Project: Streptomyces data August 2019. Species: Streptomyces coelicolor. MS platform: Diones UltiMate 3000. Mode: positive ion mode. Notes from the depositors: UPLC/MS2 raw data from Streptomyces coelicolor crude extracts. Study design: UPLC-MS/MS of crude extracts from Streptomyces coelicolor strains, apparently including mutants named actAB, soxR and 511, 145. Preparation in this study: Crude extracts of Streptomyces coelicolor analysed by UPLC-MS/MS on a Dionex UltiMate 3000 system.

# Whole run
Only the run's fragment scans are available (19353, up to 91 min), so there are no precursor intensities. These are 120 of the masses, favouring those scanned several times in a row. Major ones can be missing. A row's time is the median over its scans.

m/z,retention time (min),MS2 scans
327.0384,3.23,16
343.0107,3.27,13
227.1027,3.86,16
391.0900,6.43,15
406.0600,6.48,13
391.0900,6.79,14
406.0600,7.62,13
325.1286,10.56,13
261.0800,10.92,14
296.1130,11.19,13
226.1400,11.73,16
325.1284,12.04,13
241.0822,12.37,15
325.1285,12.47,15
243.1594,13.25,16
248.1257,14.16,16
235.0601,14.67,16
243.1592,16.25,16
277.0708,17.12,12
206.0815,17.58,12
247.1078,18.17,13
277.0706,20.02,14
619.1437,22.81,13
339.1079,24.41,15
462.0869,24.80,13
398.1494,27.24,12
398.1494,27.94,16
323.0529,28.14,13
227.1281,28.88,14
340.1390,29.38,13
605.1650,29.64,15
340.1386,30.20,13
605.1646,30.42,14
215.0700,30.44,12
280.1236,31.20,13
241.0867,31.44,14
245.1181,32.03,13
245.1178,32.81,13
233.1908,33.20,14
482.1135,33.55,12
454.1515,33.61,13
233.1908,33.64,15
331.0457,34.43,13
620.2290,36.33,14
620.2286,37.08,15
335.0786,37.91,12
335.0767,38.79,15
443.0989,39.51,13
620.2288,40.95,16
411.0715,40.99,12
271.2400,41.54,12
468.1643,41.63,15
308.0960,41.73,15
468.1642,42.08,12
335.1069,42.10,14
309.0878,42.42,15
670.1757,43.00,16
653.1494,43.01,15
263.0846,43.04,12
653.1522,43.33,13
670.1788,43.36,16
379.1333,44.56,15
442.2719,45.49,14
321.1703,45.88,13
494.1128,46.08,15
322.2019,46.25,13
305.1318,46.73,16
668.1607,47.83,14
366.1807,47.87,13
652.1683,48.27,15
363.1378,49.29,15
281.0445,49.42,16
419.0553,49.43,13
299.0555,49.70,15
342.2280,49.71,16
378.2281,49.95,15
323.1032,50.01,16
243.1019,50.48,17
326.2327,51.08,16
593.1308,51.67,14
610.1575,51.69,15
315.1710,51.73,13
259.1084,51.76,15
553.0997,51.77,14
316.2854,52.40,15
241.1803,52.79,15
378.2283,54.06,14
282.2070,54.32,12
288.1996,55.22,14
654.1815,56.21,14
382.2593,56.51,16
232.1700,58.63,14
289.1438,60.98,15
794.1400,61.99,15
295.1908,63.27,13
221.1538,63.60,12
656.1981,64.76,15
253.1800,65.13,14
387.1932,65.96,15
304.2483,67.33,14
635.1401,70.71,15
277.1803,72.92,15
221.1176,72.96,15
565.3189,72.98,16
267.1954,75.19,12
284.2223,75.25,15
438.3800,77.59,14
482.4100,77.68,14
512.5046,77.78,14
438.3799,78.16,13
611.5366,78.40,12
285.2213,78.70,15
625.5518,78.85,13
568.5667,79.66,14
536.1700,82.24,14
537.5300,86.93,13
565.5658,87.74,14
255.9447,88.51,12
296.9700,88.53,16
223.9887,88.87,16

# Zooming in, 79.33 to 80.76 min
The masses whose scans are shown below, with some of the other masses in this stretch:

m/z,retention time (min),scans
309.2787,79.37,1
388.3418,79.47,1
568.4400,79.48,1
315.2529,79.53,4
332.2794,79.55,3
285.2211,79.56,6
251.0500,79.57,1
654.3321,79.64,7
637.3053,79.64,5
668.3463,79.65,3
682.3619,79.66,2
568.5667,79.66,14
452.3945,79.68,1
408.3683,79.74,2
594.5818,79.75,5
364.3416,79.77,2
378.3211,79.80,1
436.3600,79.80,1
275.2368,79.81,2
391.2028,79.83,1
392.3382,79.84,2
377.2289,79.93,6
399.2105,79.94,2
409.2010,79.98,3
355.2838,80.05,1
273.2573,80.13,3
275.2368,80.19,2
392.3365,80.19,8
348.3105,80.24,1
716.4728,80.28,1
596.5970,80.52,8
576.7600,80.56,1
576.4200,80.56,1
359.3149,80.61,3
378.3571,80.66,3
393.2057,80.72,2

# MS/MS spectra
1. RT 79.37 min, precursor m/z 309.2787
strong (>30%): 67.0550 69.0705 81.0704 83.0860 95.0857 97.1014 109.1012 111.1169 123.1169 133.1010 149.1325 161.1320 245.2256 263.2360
Ion C20H37O2+, likely [M+H]+ of C20H36O2; structure open. Class: Fatty Acyls.
Fragment ions:
- 263.2360 = C18H31O+ (loss of C2H6O)
- 245.2256 = C18H29+
- 161.1320 = C12H17+
- 149.1325 = C11H17+ (loss of C9H20O2)
- 133.1010 = C10H13+
- 123.1169 = C9H15+ (loss of C11H22O2)
- 111.1169 = C8H15+ (loss of C12H22O2)
- 109.1012 = C8H13+
- 97.1014 = C7H13+
- 95.0857 = C7H11+
- 83.0860 = C6H11+
- 81.0704 = C6H9+
- 69.0705 = C5H9+
- 67.0550 = C5H7+

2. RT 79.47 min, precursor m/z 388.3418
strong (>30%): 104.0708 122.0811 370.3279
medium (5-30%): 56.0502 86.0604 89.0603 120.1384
Ion C22H46NO4+, likely [M+H]+ of C22H45NO4; structure open. Class: Fatty Acyls.
Candidates for C22H45NO4 [M+H]+, with the chance of each:
- [bis(2-hydroxyethyl)amino] octadecanoate, CCCCCCCCCCCCCCCCCC(=O)ON(CCO)CCO, p=17%
- [2-amino-3-hydroxy-2-(hydroxymethyl)propyl] octadecanoate, CCCCCCCCCCCCCCCCCC(=O)OCC(N)(CO)CO, p=15%
- not listed, p=68%
Fragment ions:
- 122.0811 = C4H12NO3+
- 104.0708 = C4H10NO2+
- 86.0604 = C4H8NO+
- 56.0502 = C3H6N+

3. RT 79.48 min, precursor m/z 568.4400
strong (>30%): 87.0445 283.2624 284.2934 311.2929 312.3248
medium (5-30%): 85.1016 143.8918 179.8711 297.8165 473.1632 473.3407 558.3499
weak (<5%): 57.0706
Fragments with one fitting formula: 87.0445 C4H7O2+, 85.1016 C6H13+. Ranked ion formulas (unconfirmed): C29H62NO9+, score 0.28.

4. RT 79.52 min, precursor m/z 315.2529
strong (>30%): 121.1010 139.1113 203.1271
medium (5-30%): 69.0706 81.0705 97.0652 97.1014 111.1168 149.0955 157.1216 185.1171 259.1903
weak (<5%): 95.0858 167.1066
Level 2: Dibutyl sebacate | C18H34O4 | [M+H]+ | CCCCOC(=O)CCCCCCCCC(=O)OCCCC. Belongs to Lipids and lipid-like molecules / Fatty Acyls.
Fragment ions:
- 259.1903 = C14H27O4+ (loss of C4H8)
- 203.1271 = C10H19O4+ (loss of C8H16)
- 185.1171 = C10H17O3+ (loss of C8H18O)
- 167.1066 = C10H15O2+
- 157.1216 = C9H17O2+ (loss of C9H18O2)
- 149.0955 = C10H13O+
- 139.1113 = C9H15O+ (loss of C9H20O3)
- 121.1010 = C9H13+
- 111.1168 = C8H15+
- 97.1014 = C7H13+
- 97.0652 = C6H9O+
- 95.0858 = C7H11+
- 81.0705 = C6H9+
- 69.0706 = C5H9+

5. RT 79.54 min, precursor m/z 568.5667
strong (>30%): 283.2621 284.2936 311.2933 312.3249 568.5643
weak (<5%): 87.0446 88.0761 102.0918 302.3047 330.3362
The ion is C36H74NO3+. Class: Fatty Acyls.
Fragment ions:
- 568.5643 = C36H74NO3+ precursor
- 330.3362 = C20H44NO2+
- 312.3249 = C20H42NO+
- 311.2933 = C20H39O2+
- 302.3047 = C18H40NO2+
- 284.2936 = C18H38NO+
- 283.2621 = C18H35O2+
- 87.0446 = C4H7O2+

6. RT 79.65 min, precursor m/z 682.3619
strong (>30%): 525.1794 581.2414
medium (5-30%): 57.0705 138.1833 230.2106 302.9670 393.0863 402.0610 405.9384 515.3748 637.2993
Fragments with one fitting formula: 57.0705 C4H9+. Ranked ion formulas (unconfirmed): C35H56NO10S+, score 0.29.

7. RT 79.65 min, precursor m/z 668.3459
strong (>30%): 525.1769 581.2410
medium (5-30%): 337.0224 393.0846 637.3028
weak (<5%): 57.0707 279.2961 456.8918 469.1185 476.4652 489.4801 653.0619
Mass differences fit CH5N to 637.3028. Ranked ion formulas (unconfirmed): C34H54NO10S+, score 0.09.

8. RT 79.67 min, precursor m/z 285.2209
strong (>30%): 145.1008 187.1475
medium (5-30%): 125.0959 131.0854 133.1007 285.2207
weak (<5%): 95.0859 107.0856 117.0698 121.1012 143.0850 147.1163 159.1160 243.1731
The ion is C20H29O+. Class: Prenol lipids.
Fragment ions:
- 285.2207 = C20H29O+ precursor
- 243.1731 = C17H23O+ (loss of C3H6)
- 187.1475 = C14H19+ (loss of C6H10O)
- 145.1008 = C11H13+ (loss of C9H16O)
- 133.1007 = C10H13+ (loss of C10H16O)
- 131.0854 = C10H11+ (loss of C10H18O)
- 125.0959 = C8H13O+ (loss of C12H16)
- 121.1012 = C9H13+ (loss of C11H16O)
- 107.0856 = C8H11+ (loss of C12H18O)

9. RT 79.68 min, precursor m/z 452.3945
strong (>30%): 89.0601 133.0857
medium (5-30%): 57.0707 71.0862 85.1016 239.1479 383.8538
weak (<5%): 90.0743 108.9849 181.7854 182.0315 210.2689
[M+NH4]+ of C24H50O6; a weak lead is CCCCCCCCCCCCCCOCCOCCOCCOCCOCCO or something close to it. Class: Organooxygen compounds.
Fragment ions:
- 239.1479 = C10H23O6+
- 85.1016 = C6H13+
- 71.0862 = C5H11+
- 57.0707 = C4H9+

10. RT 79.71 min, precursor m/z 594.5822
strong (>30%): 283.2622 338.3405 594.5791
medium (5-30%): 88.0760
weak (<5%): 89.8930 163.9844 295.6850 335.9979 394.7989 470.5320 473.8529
The ion is C38H76NO3+.
Fragment ions:
- 594.5791 = C38H76NO3+ precursor
- 338.3405 = C22H44NO+
- 283.2622 = C18H35O2+
- 88.0760 = C4H10NO+

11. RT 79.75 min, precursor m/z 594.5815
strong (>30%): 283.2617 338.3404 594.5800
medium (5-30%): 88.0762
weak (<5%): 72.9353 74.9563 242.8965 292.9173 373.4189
The ion is C38H76NO3+.
Fragment ions:
- 594.5800 = C38H76NO3+ precursor
- 338.3404 = C22H44NO+
- 283.2617 = C18H35O2+
- 88.0762 = C4H10NO+

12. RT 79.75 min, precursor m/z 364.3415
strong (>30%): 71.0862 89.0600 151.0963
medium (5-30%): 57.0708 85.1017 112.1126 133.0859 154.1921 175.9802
[M+NH4]+ of C20H42O4; a weak lead is 2-[2-(2-tetradecoxyethoxy)ethoxy]ethanol, CCCCCCCCCCCCCCOCCOCCOCCO or something close to it. Class: Organooxygen compounds.
Fragment ions:
- 151.0963 = C6H15O4+
- 85.1017 = C6H13+
- 71.0862 = C5H11+
- 57.0708 = C4H9+

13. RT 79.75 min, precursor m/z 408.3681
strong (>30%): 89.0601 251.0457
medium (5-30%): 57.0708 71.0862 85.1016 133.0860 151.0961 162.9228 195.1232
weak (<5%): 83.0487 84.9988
Best ion formula, uncertain: C22H50NO5+. A better scan would help confirm this. Some main peaks are unassigned, so the spectrum may be mixed.

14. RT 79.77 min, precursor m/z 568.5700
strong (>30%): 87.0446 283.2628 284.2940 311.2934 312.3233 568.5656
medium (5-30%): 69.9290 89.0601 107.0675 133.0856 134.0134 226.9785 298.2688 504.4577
The ion is C36H74NO3+. Class: Fatty Acyls.
Fragment ions:
- 568.5656 = C36H74NO3+ precursor
- 311.2934 = C20H39O2+
- 284.2940 = C18H38NO+
- 283.2628 = C18H35O2+
- 87.0446 = C4H7O2+

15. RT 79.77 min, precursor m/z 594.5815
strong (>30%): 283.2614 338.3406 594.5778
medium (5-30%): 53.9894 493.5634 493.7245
The ion is C38H76NO3+.
Fragment ions:
- 594.5778 = C38H76NO3+ precursor
- 338.3406 = C22H44NO+
- 283.2614 = C18H35O2+

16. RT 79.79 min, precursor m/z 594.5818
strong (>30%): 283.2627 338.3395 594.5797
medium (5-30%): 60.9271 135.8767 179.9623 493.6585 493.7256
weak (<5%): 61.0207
The ion is C38H76NO3+.
Fragment ions:
- 594.5797 = C38H76NO3+ precursor
- 338.3395 = C22H44NO+
- 283.2627 = C18H35O2+

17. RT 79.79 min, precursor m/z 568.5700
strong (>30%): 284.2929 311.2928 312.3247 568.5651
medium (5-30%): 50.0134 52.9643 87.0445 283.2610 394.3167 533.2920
The ion is C36H74NO3+. Class: Fatty Acyls.
Fragment ions:
- 568.5651 = C36H74NO3+ precursor
- 312.3247 = C20H42NO+
- 311.2928 = C20H39O2+
- 284.2929 = C18H38NO+
- 87.0445 = C4H7O2+

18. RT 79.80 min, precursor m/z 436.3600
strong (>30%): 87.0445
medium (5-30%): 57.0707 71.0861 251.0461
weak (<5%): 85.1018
Ion C23H50NO6+, likely [M+NH4]+ of C23H46O6; structure open.
Candidates for C23H46O6 [M+NH4]+, with the chance of each:
- 2-[2-[2-(2-tridecoxyethoxy)ethoxy]ethoxy]ethyl acetate, CCCCCCCCCCCCCOCCOCCOCCOCCOC(C)=O, p=46%
- not listed, p=54%
Fragment ions:
- 87.0445 = C4H7O2+
- 71.0861 = C5H11+
- 57.0707 = C4H9+

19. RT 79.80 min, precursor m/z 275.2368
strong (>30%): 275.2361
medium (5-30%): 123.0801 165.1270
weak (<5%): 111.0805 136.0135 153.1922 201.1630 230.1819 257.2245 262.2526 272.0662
The ion is C19H31O+.
Fragment ions:
- 275.2361 = C19H31O+ precursor
- 257.2245 = C19H29+ (loss of H2O)
- 201.1630 = C15H21+ (loss of C4H10O)
- 165.1270 = C11H17O+ (loss of C8H14)
- 123.0801 = C8H11O+ (loss of C11H20)
- 111.0805 = C7H11O+ (loss of C12H20)

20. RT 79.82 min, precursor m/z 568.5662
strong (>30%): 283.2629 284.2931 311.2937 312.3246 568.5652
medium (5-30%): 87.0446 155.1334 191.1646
The ion is C36H74NO3+. Class: Fatty Acyls.
Fragment ions:
- 568.5652 = C36H74NO3+ precursor
- 312.3246 = C20H42NO+
- 311.2937 = C20H39O2+
- 284.2931 = C18H38NO+
- 283.2629 = C18H35O2+
- 191.1646 = C10H23O3+
- 87.0446 = C4H7O2+

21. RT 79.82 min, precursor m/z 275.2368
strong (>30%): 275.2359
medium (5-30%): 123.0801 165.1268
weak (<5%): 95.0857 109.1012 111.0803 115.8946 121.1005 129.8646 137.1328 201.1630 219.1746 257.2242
The ion is C19H31O+.
Fragment ions:
- 275.2359 = C19H31O+ precursor
- 219.1746 = C15H23O+ (loss of C4H8)
- 201.1630 = C15H21+ (loss of C4H10O)
- 165.1268 = C11H17O+ (loss of C8H14)
- 137.1328 = C10H17+ (loss of C9H14O)
- 123.0801 = C8H11O+ (loss of C11H20)
- 121.1005 = C9H13+ (loss of C10H18O)
- 111.0803 = C7H11O+ (loss of C12H20)
- 109.1012 = C8H13+ (loss of C11H18O)
- 95.0857 = C7H11+ (loss of C12H20O)

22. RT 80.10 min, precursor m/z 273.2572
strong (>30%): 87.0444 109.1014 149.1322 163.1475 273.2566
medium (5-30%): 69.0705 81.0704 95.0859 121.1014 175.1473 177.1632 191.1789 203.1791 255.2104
The ion is C20H33+.
Fragment ions:
- 273.2566 = C20H33+ precursor
- 203.1791 = C15H23+ (loss of C5H10)
- 191.1789 = C14H23+ (loss of C6H10)
- 177.1632 = C13H21+ (loss of C7H12)
- 175.1473 = C13H19+ (loss of C7H14)
- 163.1475 = C12H19+ (loss of C8H14)
- 149.1322 = C11H17+ (loss of C9H16)
- 121.1014 = C9H13+ (loss of C11H20)
- 109.1014 = C8H13+ (loss of C12H20)
- 95.0859 = C7H11+ (loss of C13H22)
- 81.0704 = C6H9+ (loss of C14H24)
- 69.0705 = C5H9+

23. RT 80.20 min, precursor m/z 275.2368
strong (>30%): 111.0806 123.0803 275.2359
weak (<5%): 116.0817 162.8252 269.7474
The ion is C19H31O+.
Candidates for C19H30O [M+H]+, with the chance of each:
- CC(C)C1CCC2(C)CC3=CC(=O)CC3C(C)CCC12, p=37%
- C=C1C(=O)CC(C(C)C)C1(C)CCC1(C)C=CCCC1, p=9%
- CCC1=C2CCC3C(C)(C)CCCC3(C)C2CCC1=O, p=8%
- not listed, p=46%
Fragment ions:
- 275.2359 = C19H31O+ precursor
- 123.0803 = C8H11O+ (loss of C11H20)
- 111.0806 = C7H11O+ (loss of C12H20)

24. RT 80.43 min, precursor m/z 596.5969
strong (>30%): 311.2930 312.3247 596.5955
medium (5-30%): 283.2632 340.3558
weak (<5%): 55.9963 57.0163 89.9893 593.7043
The ion is C38H78NO3+. Class: Fatty Acyls.
Fragment ions:
- 596.5955 = C38H78NO3+ precursor
- 340.3558 = C22H46NO+
- 312.3247 = C20H42NO+
- 311.2930 = C20H39O2+
- 283.2632 = C18H35O2+

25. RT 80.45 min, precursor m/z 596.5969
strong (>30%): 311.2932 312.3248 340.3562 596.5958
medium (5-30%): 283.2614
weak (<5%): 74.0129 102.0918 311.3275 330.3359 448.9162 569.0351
The ion is C38H78NO3+. Class: Fatty Acyls.
Fragment ions:
- 596.5958 = C38H78NO3+ precursor
- 340.3562 = C22H46NO+
- 330.3359 = C20H44NO2+
- 312.3248 = C20H42NO+
- 311.2932 = C20H39O2+
- 283.2614 = C18H35O2+

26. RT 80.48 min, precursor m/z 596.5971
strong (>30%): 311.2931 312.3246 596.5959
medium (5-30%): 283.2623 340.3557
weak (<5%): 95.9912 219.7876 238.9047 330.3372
The ion is C38H78NO3+. Class: Fatty Acyls.
Fragment ions:
- 596.5959 = C38H78NO3+ precursor
- 340.3557 = C22H46NO+
- 330.3372 = C20H44NO2+
- 312.3246 = C20H42NO+
- 311.2931 = C20H39O2+
- 283.2623 = C18H35O2+

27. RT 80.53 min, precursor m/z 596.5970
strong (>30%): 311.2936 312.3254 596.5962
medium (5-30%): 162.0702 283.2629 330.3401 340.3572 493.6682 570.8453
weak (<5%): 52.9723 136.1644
The ion is C38H78NO3+. Class: Fatty Acyls.
Fragment ions:
- 596.5962 = C38H78NO3+ precursor
- 340.3572 = C22H46NO+
- 312.3254 = C20H42NO+
- 311.2936 = C20H39O2+
- 283.2629 = C18H35O2+

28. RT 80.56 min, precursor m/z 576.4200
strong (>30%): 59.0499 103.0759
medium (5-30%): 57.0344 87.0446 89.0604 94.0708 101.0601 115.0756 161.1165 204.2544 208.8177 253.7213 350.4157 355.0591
Fragments with one fitting formula: 115.0756 C6H11O2+, 103.0759 C5H11O2+, 101.0601 C5H9O2+, 89.0604 C4H9O2+, 87.0446 C4H7O2+, 59.0499 C3H7O+. Possible markers: 89.0604 (polyethylene glycol unit).

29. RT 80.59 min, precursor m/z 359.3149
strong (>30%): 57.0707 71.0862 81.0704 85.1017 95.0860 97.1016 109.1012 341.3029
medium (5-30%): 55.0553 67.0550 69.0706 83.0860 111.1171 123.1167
MG 18:0, C21H42O4, [M+H]+ (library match). Belongs to monoacylglycerol.
Fragment ions:
- 341.3029 = C21H41O3+ (loss of H2O)
- 123.1167 = C9H15+
- 111.1171 = C8H15+
- 109.1012 = C8H13+
- 97.1016 = C7H13+
- 95.0860 = C7H11+
- 85.1017 = C6H13+
- 83.0860 = C6H11+
- 81.0704 = C6H9+
- 71.0862 = C5H11+
- 69.0706 = C5H9+
- 67.0550 = C5H7+
- 57.0707 = C4H9+

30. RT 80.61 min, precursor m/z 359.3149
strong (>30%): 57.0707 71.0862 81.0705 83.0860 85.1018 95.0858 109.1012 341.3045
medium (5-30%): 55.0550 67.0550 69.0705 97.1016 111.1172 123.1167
MG 18:0, C21H42O4, [M+H]+ (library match). The spectrum gives chain length, not branching or attachment site. Belongs to monoacylglycerol.
Fragment ions:
- 341.3045 = C21H41O3+ (loss of H2O)
- 123.1167 = C9H15+
- 111.1172 = C8H15+
- 109.1012 = C8H13+
- 97.1016 = C7H13+
- 95.0858 = C7H11+
- 85.1018 = C6H13+
- 83.0860 = C6H11+
- 81.0705 = C6H9+
- 71.0862 = C5H11+
- 69.0705 = C5H9+
- 67.0550 = C5H7+
- 57.0707 = C4H9+
- 55.0550 = C4H7+

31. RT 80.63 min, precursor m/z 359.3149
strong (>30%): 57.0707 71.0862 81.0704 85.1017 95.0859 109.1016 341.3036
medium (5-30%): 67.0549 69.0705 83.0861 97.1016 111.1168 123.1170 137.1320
[M+H]+ of MG 18:0, C21H42O4; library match, given at the level the spectrum supports. Branching and the place of the chain on the backbone are not determined. Compound class: monoacylglycerol.
Fragment ions:
- 341.3036 = C21H41O3+ (loss of H2O)
- 137.1320 = C10H17+
- 123.1170 = C9H15+
- 111.1168 = C8H15+
- 109.1016 = C8H13+
- 97.1016 = C7H13+
- 95.0859 = C7H11+
- 85.1017 = C6H13+
- 83.0861 = C6H11+
- 81.0704 = C6H9+
- 71.0862 = C5H11+
- 69.0705 = C5H9+
- 67.0549 = C5H7+
- 57.0707 = C4H9+

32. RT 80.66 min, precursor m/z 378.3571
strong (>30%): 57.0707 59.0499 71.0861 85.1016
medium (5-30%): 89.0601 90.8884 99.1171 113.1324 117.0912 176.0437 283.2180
[M+NH4]+ of C21H44O4; a weak lead is 1-[1-(1-dodecoxypropan-2-yloxy)propan-2-yloxy]propan-2-ol, CCCCCCCCCCCCOCC(C)OCC(C)OCC(C)O or something close to it. Class: Organooxygen compounds.
Fragment ions:
- 117.0912 = C6H13O2+
- 113.1324 = C8H17+
- 99.1171 = C7H15+
- 85.1016 = C6H13+
- 71.0861 = C5H11+
- 59.0499 = C3H7O+
- 57.0707 = C4H9+

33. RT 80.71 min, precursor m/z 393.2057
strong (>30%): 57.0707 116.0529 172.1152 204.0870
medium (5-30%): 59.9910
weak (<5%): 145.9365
Ion C18H37N2OS3+, likely [M+H]+ of C18H36N2OS3; structure open.
Candidates for C18H36N2OS3 [M+H]+, with the chance of each:
- CCCCN(CCCC)C(=O)SSC(=S)N(CCCC)CCCC (in silico), p=16%
- CCCCN(CCCC)C(=S)S(=O)C(=S)N(CCCC)CCCC (in silico), p=3%
- not listed, p=81%
Fragment ions:
- 204.0870 = C9H18NS2+ (loss of C9H19NOS)
- 172.1152 = C9H18NS+
- 116.0529 = C5H10NS+
- 59.9910 = CH2NS+
- 57.0707 = C4H9+

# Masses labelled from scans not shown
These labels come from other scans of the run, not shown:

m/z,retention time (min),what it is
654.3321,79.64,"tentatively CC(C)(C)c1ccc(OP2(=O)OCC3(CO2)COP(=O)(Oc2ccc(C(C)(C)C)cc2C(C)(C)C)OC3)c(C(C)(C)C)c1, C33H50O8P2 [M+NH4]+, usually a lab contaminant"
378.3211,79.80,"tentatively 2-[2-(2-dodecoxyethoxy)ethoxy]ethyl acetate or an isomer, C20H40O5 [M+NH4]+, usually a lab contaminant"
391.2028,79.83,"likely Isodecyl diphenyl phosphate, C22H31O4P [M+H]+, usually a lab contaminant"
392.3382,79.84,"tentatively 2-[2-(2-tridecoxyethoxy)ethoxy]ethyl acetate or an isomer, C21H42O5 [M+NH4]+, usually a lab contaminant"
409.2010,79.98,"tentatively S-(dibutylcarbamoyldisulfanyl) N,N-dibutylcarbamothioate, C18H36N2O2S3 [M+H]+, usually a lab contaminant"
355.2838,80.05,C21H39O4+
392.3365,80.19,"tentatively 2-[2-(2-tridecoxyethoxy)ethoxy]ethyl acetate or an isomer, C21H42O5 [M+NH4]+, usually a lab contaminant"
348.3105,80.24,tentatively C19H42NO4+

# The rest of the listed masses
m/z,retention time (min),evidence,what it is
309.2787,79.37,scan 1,probably C20H36O2 [M+H]+
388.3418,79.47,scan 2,probably C22H45NO4 [M+H]+
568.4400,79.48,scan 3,no label
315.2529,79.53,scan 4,"putatively Dibutyl sebacate, C18H34O4 [M+H]+, usually a lab contaminant"
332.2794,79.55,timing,"probably [M+NH4]+ of the molecule that gives 315.2529 (putatively Dibutyl sebacate), usually a lab contaminant"
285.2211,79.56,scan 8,C20H29O+
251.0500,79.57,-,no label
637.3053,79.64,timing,"probably [M+H]+ of the molecule that gives 654.3321 (C33H50O8P2), usually a lab contaminant"
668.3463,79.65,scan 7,no label
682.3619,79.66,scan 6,no label
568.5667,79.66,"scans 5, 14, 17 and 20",C36H74NO3+
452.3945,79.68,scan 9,"tentatively CCCCCCCCCCCCCCOCCOCCOCCOCCOCCO or an isomer, C24H50O6 [M+NH4]+, usually a lab contaminant"
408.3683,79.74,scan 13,tentatively C22H50NO5+ (the spectrum may be mixed)
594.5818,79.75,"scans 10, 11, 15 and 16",C38H76NO3+
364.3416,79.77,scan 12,"tentatively 2-[2-(2-tetradecoxyethoxy)ethoxy]ethanol or an isomer, C20H42O4 [M+NH4]+, usually a lab contaminant"
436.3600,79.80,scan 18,probably C23H46O6 [M+NH4]+
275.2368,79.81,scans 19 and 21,C19H31O+
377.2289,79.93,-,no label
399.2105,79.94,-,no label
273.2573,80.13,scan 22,C20H33+
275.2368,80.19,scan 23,C19H31O+
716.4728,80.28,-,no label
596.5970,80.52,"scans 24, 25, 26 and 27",C38H78NO3+
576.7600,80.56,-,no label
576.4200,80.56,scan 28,no label
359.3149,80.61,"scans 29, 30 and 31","putatively MG 18:0, C21H42O4 [M+H]+"
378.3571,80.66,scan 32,"tentatively 1-[1-(1-dodecoxypropan-2-yloxy)propan-2-yloxy]propan-2-ol or an isomer, C21H44O4 [M+NH4]+, usually a lab contaminant"
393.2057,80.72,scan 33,probably C18H36N2OS3 [M+H]+

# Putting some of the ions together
- At 79.53 min, 2 masses probably come from one molecule, putatively Dibutyl sebacate (C18H34O4), usually a lab contaminant: 315.2529 [M+H]+ and 332.2794 [M+NH4]+.
- At 79.64 min, 2 masses probably come from one molecule, tentatively CC(C)(C)c1ccc(OP2(=O)OCC3(CO2)COP(=O)(Oc2ccc(C(C)(C)C)cc2C(C)(C)C)OC3)c(C(C)(C)C)c1 (C33H50O8P2), usually a lab contaminant: 654.3321 [M+NH4]+ and 637.3053 [M+H]+.